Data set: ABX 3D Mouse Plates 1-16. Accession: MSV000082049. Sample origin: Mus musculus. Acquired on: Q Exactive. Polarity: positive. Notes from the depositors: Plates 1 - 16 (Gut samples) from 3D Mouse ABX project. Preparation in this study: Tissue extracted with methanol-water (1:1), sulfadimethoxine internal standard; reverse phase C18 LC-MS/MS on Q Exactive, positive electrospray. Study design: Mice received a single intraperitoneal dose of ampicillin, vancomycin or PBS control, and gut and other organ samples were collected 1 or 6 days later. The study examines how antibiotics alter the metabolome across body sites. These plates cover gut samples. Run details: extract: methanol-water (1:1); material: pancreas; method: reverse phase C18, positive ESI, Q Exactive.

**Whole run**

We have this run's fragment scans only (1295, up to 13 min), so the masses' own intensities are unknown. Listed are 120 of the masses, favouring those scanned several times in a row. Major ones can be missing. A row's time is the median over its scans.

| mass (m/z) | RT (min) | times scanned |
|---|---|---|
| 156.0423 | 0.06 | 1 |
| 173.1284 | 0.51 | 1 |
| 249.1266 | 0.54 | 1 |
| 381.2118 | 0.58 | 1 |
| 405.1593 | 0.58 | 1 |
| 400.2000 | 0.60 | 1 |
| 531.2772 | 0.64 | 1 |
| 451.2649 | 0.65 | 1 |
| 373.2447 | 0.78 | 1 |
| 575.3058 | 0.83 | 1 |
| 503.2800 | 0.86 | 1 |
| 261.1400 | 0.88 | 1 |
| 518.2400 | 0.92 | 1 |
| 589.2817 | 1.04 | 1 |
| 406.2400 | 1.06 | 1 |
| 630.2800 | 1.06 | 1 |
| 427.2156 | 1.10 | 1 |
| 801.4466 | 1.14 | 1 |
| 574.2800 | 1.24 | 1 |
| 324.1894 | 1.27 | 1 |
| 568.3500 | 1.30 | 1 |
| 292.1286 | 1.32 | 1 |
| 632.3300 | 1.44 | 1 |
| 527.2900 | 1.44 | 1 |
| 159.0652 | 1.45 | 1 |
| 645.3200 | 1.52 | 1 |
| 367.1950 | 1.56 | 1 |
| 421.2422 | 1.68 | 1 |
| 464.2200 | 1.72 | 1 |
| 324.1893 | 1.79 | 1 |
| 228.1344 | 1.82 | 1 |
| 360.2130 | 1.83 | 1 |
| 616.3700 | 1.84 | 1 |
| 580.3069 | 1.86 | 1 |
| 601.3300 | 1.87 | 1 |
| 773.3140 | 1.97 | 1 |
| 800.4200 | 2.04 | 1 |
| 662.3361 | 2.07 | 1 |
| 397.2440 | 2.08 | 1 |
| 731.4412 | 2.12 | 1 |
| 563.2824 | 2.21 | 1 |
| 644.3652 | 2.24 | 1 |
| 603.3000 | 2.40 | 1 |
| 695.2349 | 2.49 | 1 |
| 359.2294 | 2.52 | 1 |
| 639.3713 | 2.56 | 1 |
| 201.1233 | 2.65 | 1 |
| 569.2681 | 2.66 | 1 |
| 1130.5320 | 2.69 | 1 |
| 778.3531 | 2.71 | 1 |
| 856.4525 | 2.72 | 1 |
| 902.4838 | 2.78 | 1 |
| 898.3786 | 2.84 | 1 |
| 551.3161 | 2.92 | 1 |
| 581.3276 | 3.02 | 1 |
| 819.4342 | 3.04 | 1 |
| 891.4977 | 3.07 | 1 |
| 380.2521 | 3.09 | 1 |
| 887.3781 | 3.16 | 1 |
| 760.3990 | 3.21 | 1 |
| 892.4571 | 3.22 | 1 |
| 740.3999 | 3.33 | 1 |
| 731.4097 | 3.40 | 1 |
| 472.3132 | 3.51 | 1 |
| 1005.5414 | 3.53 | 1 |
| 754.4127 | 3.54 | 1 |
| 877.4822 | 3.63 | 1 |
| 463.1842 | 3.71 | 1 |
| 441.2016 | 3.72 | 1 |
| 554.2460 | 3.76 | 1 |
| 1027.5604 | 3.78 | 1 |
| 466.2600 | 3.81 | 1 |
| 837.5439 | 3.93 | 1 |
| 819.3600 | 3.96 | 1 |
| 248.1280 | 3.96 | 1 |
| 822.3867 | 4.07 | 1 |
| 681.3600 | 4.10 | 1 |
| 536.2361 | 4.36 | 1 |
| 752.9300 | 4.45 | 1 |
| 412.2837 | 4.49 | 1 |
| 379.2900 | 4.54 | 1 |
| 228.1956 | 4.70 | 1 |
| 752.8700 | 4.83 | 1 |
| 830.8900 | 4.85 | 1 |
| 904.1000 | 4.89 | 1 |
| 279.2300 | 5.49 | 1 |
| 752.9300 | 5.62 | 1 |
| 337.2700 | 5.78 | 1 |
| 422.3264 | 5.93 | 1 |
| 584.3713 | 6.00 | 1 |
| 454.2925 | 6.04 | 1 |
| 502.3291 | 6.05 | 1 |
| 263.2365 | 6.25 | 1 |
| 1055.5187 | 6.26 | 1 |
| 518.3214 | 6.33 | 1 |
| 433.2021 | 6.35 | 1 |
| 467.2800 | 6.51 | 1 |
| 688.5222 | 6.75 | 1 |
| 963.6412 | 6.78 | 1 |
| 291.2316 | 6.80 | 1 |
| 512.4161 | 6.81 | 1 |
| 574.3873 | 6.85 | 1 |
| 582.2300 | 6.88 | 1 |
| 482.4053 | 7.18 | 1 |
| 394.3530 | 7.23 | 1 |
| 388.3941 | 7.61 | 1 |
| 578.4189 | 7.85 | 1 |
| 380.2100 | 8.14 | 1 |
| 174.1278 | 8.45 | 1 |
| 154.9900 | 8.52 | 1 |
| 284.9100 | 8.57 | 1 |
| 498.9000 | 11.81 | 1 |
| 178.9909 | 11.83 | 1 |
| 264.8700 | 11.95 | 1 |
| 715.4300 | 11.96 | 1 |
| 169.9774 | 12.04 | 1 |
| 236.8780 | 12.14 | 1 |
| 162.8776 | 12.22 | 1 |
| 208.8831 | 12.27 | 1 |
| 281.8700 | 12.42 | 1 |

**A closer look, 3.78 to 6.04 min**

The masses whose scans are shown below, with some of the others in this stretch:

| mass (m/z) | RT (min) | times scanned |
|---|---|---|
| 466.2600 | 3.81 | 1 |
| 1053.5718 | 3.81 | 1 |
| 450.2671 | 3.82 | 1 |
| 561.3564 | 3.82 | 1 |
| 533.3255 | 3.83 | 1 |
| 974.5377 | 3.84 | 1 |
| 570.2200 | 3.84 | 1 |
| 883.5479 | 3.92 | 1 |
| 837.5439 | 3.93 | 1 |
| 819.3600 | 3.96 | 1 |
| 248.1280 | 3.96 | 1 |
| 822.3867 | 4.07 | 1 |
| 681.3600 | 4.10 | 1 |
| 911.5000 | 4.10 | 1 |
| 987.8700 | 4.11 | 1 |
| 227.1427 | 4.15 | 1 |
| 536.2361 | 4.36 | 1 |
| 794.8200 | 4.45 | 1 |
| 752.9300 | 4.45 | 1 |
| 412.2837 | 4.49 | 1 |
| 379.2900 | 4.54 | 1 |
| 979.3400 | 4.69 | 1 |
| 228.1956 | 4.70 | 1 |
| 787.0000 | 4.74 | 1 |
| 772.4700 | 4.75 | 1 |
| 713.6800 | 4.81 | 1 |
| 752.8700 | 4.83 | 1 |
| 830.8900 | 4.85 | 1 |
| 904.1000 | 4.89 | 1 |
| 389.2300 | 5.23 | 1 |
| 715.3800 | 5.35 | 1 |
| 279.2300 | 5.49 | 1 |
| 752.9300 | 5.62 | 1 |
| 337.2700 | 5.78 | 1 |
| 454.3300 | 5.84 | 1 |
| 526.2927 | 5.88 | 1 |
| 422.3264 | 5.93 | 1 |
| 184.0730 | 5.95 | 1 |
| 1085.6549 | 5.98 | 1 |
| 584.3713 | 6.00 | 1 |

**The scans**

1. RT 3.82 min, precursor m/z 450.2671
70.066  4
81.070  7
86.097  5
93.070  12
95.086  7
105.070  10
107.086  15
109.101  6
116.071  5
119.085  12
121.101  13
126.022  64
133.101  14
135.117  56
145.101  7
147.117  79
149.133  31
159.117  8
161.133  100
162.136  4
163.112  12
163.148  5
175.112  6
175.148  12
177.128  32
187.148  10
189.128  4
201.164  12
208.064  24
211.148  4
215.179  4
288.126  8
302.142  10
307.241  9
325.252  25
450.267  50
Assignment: Tentatively CC(CC(=O)NCCS(=O)(=O)O)C1CCC2C3C(O)CC4CC(O)CCC4(C)C3CCC12C or a related isomer (C25H43NO6S, [M+H-2H2O]+). (p = 0.68). Likely class: Steroids and steroid derivatives.
Peak assignments: m/z 450.267 C25H40NO4S+ (precursor) | m/z 325.252 C23H33O+ (C2H7NO3S lost) | m/z 307.241 C23H31+ | m/z 302.142 C14H24NO4S+ (C11H16 lost) | m/z 288.126 C13H22NO4S+ (C12H18 lost) | m/z 215.179 C16H23+ | m/z 211.148 C16H19+ | m/z 208.064 C7H14NO4S+ | m/z 201.164 C15H21+ | m/z 189.128 C13H17O+ | m/z 187.148 C14H19+ | m/z 177.128 C12H17O+ | m/z 175.148 C13H19+ | m/z 175.112 C12H15O+ | m/z 163.148 C12H19+ | m/z 163.112 C11H15O+ | m/z 161.133 C12H17+ | m/z 159.117 C12H15+ | m/z 149.133 C11H17+ | m/z 147.117 C11H15+ | m/z 145.101 C11H13+ | m/z 135.117 C10H15+ | m/z 133.101 C10H13+ | m/z 126.022 C2H8NO3S+ | m/z 121.101 C9H13+ | m/z 119.085 C9H11+ | m/z 116.071 C5H10NO2+ | m/z 109.101 C8H13+ | m/z 107.086 C8H11+ | m/z 105.070 C8H9+ | m/z 95.086 C7H11+ | m/z 93.070 C7H9+ | m/z 86.097 C5H12N+ | m/z 81.070 C6H9+ | m/z 70.066 C4H8N+

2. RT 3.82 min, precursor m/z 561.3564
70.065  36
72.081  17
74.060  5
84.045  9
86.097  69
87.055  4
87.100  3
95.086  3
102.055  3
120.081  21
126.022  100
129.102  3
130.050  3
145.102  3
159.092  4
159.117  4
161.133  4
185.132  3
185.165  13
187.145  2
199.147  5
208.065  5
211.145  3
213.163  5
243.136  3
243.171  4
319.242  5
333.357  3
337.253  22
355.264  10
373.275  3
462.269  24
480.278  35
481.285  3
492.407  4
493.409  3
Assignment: Best ion formula, uncertain: C28H53N2O7S+. (p = 0.68).
Candidates for C28H49NO7S [M+NH4]+, with the chance of each: CCC1C(O)C2C3CCC(C(C)CCC(=O)NCCS(=O)(=O)O)C3(C)CC(O)C2C2(C)CCC(O)CC12 0.10 | COC1(OC)CCC2(C)C(CC(O)C3C2CCC2(C)C(C(C)CCC(=O)NCCS(=O)(=O)O)CCC32)C1 (in silico) 0.06 | not listed 0.84
Peak assignments: m/z 480.278 C26H42NO5S+ | m/z 462.269 C26H40NO4S+ | m/z 337.253 C16H37N2O3S+ | m/z 319.242 C16H35N2O2S+ | m/z 213.163 C16H21+ | m/z 208.065 C7H14NO4S+ | m/z 199.147 C15H19+ | m/z 185.165 C10H21N2O+ | m/z 159.117 C12H15+ | m/z 126.022 C2H8NO3S+ | m/z 120.081 C8H10N+ | m/z 87.055 C3H7N2O+ | m/z 86.097 C5H12N+ | m/z 84.045 C4H6NO+ | m/z 74.060 C3H8NO+ | m/z 72.081 C4H10N+ | m/z 70.065 C4H8N+

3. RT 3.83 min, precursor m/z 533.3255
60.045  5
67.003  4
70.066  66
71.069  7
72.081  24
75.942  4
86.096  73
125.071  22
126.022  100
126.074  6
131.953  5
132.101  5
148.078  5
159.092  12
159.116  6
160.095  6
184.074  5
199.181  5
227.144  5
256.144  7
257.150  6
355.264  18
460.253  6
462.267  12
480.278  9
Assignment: Best ion formula, uncertain: C26H49N2O7S+. This scan alone may not settle the call. (p = 0.81).
Candidates for C26H45NO7S [M+NH4]+, with the chance of each: CC(CCC(=O)NCCS(=O)(=O)O)C1CCC2C3(O)CCC4CC(O)CCC4(C)C3CC(O)C12C 0.09 | taurohyocholic acid, CC(CCC(=O)NCCS(=O)(=O)O)C1CCC2C3C(O)C(O)C4CC(O)CCC4(C)C3CCC12C 0.05 | not listed 0.86
Peak assignments: m/z 480.278 C26H42NO5S+ (2 H2O + NH3 lost) | m/z 462.267 C26H40NO4S+ | m/z 355.264 C24H35O2+ | m/z 257.150 C12H21N2O4+ | m/z 199.181 C11H23N2O+ | m/z 159.116 C12H15+ | m/z 159.092 C10H11N2+ | m/z 126.022 C2H8NO3S+ | m/z 125.071 C6H9N2O+ | m/z 86.096 C5H12N+ | m/z 72.081 C4H10N+ | m/z 70.066 C4H8N+ | m/z 60.045 C2H6NO+

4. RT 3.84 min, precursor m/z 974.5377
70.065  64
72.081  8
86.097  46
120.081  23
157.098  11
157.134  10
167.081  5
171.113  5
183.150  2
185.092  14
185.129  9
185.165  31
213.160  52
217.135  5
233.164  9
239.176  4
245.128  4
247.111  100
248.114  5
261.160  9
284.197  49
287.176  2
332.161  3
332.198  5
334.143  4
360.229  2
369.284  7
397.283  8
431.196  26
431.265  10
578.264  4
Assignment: Fragments with one fitting formula: 171.113 C8H15N2O2+, 157.134 C8H17N2O+, 157.098 C7H13N2O2+, 120.081 C8H10N+, 86.097 C5H12N+, 72.081 C4H10N+, 70.065 C4H8N+. No formula scored well. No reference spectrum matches.

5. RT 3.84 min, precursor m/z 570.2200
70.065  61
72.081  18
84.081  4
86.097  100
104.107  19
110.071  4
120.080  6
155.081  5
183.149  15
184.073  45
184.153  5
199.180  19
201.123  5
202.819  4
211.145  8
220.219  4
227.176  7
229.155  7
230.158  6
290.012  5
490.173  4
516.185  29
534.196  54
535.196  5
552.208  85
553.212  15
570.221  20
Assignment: Fragments with one fitting formula: 120.080 C8H10N+, 104.107 C5H14NO+, 86.097 C5H12N+, 72.081 C4H10N+, 70.065 C4H8N+. No formula scored well. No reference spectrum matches.

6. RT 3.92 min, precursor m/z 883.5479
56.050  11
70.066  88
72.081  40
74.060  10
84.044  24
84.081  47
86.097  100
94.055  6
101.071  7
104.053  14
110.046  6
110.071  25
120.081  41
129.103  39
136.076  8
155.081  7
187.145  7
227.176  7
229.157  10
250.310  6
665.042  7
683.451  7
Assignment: Fragments with one fitting formula: 136.076 C8H10NO+, 120.081 C8H10N+, 110.071 C5H8N3+, 101.071 C4H9N2O+, 86.097 C5H12N+, 84.081 C5H10N+, 84.044 C4H6NO+, 74.060 C3H8NO+, 72.081 C4H10N+, 70.066 C4H8N+, 56.050 C3H6N+. No formula scored well. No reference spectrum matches.

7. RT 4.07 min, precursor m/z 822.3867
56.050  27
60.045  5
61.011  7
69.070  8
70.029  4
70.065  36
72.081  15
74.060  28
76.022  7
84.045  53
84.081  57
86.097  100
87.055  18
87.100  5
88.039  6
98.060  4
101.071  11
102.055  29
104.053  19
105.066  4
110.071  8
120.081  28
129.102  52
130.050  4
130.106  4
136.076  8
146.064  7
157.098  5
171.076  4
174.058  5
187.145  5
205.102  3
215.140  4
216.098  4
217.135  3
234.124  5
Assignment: Fragments with one fitting formula: 136.076 C8H10NO+, 120.081 C8H10N+, 110.071 C5H8N3+, 102.055 C4H8NO2+, 101.071 C4H9N2O+, 88.039 C3H6NO2+, 87.055 C3H7N2O+, 86.097 C5H12N+, 84.081 C5H10N+, 84.045 C4H6NO+, 74.060 C3H8NO+, 72.081 C4H10N+, 70.065 C4H8N+, 69.070 C5H9+, 60.045 C2H6NO+, 56.050 C3H6N+. No formula scored well. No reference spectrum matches.

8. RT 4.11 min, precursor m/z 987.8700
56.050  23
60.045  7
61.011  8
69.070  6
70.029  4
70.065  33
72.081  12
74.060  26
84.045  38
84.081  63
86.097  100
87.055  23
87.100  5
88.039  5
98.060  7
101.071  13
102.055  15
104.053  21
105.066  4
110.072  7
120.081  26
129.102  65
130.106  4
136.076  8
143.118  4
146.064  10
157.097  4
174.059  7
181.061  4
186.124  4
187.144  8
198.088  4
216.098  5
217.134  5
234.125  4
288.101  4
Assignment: Fragments with one fitting formula: 136.076 C8H10NO+, 120.081 C8H10N+, 110.072 C5H8N3+, 102.055 C4H8NO2+, 101.071 C4H9N2O+, 98.060 C5H8NO+, 88.039 C3H6NO2+, 87.055 C3H7N2O+, 86.097 C5H12N+, 84.081 C5H10N+, 84.045 C4H6NO+, 74.060 C3H8NO+, 72.081 C4H10N+, 70.065 C4H8N+, 69.070 C5H9+, 60.045 C2H6NO+, 56.050 C3H6N+. No formula scored well. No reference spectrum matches.

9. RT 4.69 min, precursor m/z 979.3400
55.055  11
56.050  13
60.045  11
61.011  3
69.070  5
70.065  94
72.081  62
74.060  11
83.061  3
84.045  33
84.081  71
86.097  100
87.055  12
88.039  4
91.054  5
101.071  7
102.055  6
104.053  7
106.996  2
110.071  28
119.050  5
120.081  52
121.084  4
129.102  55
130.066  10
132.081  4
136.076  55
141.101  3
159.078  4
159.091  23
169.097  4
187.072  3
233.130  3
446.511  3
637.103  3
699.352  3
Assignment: Fragments with one fitting formula: 136.076 C8H10NO+, 130.066 C9H8N+, 120.081 C8H10N+, 110.071 C5H8N3+, 102.055 C4H8NO2+, 101.071 C4H9N2O+, 87.055 C3H7N2O+, 86.097 C5H12N+, 84.081 C5H10N+, 84.045 C4H6NO+, 74.060 C3H8NO+, 72.081 C4H10N+, 70.065 C4H8N+, 60.045 C2H6NO+, 56.050 C3H6N+, 55.055 C4H7+. No formula scored well. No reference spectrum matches.

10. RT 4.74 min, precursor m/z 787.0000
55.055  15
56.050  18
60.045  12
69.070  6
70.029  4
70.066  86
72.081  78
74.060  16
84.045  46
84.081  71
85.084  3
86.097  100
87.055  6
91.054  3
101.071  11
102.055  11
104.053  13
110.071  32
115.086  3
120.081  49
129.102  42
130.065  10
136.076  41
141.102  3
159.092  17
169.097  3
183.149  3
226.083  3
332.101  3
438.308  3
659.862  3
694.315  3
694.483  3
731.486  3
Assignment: Fragments with one fitting formula: 159.092 C10H11N2+, 136.076 C8H10NO+, 130.065 C9H8N+, 120.081 C8H10N+, 110.071 C5H8N3+, 102.055 C4H8NO2+, 101.071 C4H9N2O+, 87.055 C3H7N2O+, 86.097 C5H12N+, 84.081 C5H10N+, 84.045 C4H6NO+, 74.060 C3H8NO+, 72.081 C4H10N+, 70.066 C4H8N+, 69.070 C5H9+, 60.045 C2H6NO+, 56.050 C3H6N+, 55.055 C4H7+. No formula scored well. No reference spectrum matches.

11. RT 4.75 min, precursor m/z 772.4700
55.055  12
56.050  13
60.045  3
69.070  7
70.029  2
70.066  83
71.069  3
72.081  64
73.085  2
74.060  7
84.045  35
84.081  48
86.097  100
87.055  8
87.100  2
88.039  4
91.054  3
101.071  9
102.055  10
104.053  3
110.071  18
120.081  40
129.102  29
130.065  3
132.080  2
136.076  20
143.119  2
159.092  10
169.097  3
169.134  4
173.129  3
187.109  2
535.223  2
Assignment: Fragments with one fitting formula: 159.092 C10H11N2+, 136.076 C8H10NO+, 120.081 C8H10N+, 110.071 C5H8N3+, 102.055 C4H8NO2+, 101.071 C4H9N2O+, 87.055 C3H7N2O+, 86.097 C5H12N+, 84.081 C5H10N+, 84.045 C4H6NO+, 74.060 C3H8NO+, 72.081 C4H10N+, 70.066 C4H8N+, 69.070 C5H9+, 56.050 C3H6N+, 55.055 C4H7+. No formula scored well. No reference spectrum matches.

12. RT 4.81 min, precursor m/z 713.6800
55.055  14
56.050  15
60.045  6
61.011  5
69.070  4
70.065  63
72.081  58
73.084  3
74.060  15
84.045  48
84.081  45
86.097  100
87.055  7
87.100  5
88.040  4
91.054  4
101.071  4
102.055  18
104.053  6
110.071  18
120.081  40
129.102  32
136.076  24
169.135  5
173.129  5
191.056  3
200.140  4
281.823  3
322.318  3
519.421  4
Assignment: Fragments with one fitting formula: 136.076 C8H10NO+, 120.081 C8H10N+, 110.071 C5H8N3+, 102.055 C4H8NO2+, 87.055 C3H7N2O+, 86.097 C5H12N+, 84.081 C5H10N+, 84.045 C4H6NO+, 74.060 C3H8NO+, 72.081 C4H10N+, 70.065 C4H8N+, 60.045 C2H6NO+, 56.050 C3H6N+, 55.055 C4H7+. No formula scored well. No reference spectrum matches.

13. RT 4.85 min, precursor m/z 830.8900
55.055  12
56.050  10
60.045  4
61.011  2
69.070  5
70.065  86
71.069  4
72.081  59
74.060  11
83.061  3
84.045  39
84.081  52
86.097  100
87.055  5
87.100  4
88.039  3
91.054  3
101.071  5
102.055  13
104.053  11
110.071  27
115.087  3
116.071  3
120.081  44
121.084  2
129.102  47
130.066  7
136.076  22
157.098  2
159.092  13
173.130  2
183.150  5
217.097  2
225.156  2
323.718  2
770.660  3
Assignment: Fragments with one fitting formula: 159.092 C10H11N2+, 136.076 C8H10NO+, 130.066 C9H8N+, 120.081 C8H10N+, 110.071 C5H8N3+, 102.055 C4H8NO2+, 101.071 C4H9N2O+, 87.055 C3H7N2O+, 86.097 C5H12N+, 84.081 C5H10N+, 84.045 C4H6NO+, 74.060 C3H8NO+, 72.081 C4H10N+, 70.065 C4H8N+, 56.050 C3H6N+, 55.055 C4H7+. No formula scored well. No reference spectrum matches.

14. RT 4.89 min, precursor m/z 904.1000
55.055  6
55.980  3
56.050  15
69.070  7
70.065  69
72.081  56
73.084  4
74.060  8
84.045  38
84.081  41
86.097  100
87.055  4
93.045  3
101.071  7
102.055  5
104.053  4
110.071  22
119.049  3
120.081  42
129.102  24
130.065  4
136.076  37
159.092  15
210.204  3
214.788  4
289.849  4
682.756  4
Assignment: Fragments with one fitting formula: 159.092 C10H11N2+, 136.076 C8H10NO+, 120.081 C8H10N+, 110.071 C5H8N3+, 102.055 C4H8NO2+, 101.071 C4H9N2O+, 86.097 C5H12N+, 84.081 C5H10N+, 84.045 C4H6NO+, 74.060 C3H8NO+, 72.081 C4H10N+, 70.065 C4H8N+, 69.070 C5H9+, 56.050 C3H6N+, 55.055 C4H7+. No formula scored well. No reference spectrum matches.

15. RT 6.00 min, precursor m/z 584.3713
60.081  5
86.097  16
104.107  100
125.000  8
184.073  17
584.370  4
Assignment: Best ion formula, uncertain: C31H55NO7P+. (p = 0.78).
Peak assignments: m/z 584.370 C31H55NO7P+ (precursor) | m/z 184.073 C5H15NO4P+ | m/z 125.000 C2H6O4P+ | m/z 104.107 C5H14NO+ | m/z 86.097 C5H12N+ | m/z 60.081 C3H10N+

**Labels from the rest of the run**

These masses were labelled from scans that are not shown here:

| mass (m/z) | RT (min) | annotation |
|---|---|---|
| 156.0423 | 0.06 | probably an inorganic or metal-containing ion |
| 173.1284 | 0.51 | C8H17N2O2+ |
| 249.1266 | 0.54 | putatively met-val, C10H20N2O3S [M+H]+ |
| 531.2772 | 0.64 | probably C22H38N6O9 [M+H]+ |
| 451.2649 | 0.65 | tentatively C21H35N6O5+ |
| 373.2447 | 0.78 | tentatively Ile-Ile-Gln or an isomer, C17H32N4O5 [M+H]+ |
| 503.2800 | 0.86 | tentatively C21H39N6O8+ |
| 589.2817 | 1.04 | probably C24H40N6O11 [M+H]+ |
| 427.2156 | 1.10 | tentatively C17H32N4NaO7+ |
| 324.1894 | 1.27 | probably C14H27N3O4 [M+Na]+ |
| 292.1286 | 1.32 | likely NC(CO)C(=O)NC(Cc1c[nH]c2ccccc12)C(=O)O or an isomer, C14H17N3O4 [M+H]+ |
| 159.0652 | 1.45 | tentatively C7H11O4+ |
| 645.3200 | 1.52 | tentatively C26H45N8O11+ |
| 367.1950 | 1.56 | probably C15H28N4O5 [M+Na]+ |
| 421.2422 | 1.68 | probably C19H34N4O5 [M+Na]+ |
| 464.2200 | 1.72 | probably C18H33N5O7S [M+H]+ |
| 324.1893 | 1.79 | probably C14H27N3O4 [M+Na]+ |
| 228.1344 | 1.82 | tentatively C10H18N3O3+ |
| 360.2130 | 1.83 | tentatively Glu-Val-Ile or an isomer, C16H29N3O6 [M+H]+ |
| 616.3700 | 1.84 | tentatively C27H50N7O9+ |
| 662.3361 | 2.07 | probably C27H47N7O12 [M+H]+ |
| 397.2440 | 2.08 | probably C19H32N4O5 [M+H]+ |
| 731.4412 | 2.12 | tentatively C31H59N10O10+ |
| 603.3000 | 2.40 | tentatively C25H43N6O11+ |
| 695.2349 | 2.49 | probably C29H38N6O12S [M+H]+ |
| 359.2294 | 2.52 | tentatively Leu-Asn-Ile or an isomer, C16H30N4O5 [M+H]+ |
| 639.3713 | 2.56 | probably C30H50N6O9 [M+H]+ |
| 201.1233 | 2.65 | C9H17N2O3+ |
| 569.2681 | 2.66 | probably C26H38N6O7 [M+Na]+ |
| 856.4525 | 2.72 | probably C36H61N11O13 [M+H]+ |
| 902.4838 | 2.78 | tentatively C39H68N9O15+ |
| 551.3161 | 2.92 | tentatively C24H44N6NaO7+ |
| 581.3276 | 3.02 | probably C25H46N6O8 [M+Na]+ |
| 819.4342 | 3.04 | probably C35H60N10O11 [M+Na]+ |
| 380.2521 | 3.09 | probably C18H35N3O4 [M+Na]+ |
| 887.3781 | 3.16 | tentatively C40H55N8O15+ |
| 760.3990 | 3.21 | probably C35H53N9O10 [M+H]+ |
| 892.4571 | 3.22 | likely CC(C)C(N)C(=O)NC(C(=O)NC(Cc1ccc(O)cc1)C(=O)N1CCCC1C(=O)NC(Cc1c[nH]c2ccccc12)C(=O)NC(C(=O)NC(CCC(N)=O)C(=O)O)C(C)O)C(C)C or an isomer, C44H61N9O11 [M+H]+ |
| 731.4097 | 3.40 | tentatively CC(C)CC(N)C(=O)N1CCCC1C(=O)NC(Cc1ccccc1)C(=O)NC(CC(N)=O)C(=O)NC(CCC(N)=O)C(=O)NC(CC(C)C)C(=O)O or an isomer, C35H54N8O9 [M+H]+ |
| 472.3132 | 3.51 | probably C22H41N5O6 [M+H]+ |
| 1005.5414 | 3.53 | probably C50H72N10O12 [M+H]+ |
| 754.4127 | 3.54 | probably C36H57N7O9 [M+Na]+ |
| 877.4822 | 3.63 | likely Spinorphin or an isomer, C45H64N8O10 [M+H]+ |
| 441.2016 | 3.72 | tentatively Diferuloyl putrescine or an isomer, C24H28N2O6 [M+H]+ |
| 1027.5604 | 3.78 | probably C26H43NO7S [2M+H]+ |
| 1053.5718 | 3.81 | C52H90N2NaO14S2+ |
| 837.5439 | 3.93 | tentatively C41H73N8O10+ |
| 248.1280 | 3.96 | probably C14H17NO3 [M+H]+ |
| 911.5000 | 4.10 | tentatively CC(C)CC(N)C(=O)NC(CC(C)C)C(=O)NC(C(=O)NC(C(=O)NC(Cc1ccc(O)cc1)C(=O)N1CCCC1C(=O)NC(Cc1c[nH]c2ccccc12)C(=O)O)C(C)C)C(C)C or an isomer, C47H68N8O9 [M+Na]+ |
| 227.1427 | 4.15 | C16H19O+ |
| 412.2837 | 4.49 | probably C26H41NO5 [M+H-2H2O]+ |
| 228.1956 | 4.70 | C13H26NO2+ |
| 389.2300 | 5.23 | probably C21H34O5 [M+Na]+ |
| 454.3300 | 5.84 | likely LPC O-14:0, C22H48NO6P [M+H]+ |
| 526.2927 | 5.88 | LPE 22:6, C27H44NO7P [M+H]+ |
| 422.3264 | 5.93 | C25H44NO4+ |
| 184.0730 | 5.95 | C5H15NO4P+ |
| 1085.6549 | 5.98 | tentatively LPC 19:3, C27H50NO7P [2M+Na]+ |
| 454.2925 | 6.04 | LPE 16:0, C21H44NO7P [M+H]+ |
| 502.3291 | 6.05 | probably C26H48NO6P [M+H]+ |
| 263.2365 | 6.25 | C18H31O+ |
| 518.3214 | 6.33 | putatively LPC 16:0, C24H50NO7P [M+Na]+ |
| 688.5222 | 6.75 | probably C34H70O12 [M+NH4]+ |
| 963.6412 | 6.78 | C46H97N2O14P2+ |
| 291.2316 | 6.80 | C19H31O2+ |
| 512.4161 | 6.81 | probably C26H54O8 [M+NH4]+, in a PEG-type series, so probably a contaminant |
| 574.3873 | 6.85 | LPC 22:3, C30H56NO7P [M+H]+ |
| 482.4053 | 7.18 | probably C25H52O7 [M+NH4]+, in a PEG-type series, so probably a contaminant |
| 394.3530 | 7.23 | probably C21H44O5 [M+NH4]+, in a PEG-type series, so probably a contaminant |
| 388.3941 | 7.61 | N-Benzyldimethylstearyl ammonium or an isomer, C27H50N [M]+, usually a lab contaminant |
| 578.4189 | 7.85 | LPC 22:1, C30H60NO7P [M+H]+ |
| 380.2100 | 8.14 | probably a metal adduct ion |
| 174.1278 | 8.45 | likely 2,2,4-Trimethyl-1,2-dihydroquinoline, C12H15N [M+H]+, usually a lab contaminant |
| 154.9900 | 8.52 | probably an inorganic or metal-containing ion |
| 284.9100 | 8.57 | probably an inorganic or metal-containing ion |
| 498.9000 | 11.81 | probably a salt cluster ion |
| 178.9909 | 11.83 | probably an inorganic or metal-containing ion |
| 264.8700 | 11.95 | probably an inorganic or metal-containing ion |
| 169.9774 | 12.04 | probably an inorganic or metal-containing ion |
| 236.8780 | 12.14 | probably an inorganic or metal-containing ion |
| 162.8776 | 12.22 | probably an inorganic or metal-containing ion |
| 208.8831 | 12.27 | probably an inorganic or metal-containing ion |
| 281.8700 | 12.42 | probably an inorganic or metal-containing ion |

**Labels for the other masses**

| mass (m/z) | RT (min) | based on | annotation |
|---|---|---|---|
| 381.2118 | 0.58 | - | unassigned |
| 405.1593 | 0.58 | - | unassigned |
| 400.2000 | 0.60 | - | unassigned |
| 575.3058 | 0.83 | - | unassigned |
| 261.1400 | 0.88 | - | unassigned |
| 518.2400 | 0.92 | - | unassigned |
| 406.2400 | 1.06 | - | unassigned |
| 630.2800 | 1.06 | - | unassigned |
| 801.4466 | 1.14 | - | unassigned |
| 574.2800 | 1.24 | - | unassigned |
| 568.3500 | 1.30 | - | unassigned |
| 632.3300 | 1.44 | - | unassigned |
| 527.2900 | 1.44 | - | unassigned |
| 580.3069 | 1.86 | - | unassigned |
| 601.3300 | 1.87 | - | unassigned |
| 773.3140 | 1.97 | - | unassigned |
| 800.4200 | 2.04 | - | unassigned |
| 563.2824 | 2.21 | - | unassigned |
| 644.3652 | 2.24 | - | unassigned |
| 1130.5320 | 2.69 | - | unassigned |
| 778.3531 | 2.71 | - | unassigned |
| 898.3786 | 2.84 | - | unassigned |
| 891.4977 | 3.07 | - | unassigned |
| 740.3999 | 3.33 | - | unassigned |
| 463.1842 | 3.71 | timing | probably [M+Na]+ of the molecule that gives 441.2016 (tentatively Diferuloyl putrescine or an isomer) |
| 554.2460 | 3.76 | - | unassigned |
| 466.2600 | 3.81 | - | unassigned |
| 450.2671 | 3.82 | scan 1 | tentatively CC(CC(=O)NCCS(=O)(=O)O)C1CCC2C3C(O)CC4CC(O)CCC4(C)C3CCC12C or an isomer, C25H43NO6S [M+H-2H2O]+ |
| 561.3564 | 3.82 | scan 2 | tentatively C28H53N2O7S+ |
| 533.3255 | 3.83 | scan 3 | tentatively C26H49N2O7S+ |
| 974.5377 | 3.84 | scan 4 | unassigned |
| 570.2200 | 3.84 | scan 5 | unassigned |
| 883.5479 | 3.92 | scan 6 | unassigned |
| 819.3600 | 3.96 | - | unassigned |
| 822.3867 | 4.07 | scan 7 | unassigned |
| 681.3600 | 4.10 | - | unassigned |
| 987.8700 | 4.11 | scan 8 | unassigned |
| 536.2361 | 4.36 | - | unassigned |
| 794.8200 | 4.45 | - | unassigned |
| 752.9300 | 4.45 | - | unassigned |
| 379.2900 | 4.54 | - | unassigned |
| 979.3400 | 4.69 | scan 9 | unassigned |
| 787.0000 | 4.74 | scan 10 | unassigned |
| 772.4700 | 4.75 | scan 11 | unassigned |
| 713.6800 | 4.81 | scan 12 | unassigned |
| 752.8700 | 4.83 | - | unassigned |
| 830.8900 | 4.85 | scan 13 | unassigned |
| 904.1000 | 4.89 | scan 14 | unassigned |
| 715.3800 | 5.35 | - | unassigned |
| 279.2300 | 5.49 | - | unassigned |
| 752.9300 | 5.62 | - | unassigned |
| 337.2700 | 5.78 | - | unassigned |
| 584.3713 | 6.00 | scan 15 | tentatively C31H55NO7P+ |
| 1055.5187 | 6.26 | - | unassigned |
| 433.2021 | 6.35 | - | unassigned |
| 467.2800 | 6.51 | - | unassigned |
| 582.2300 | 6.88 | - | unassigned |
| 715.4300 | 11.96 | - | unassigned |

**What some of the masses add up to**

- At 3.72 min, 2 masses probably come from one molecule, tentatively Diferuloyl putrescine or an isomer (C24H28N2O6): 441.2016 [M+H]+ and 463.1842 [M+Na]+.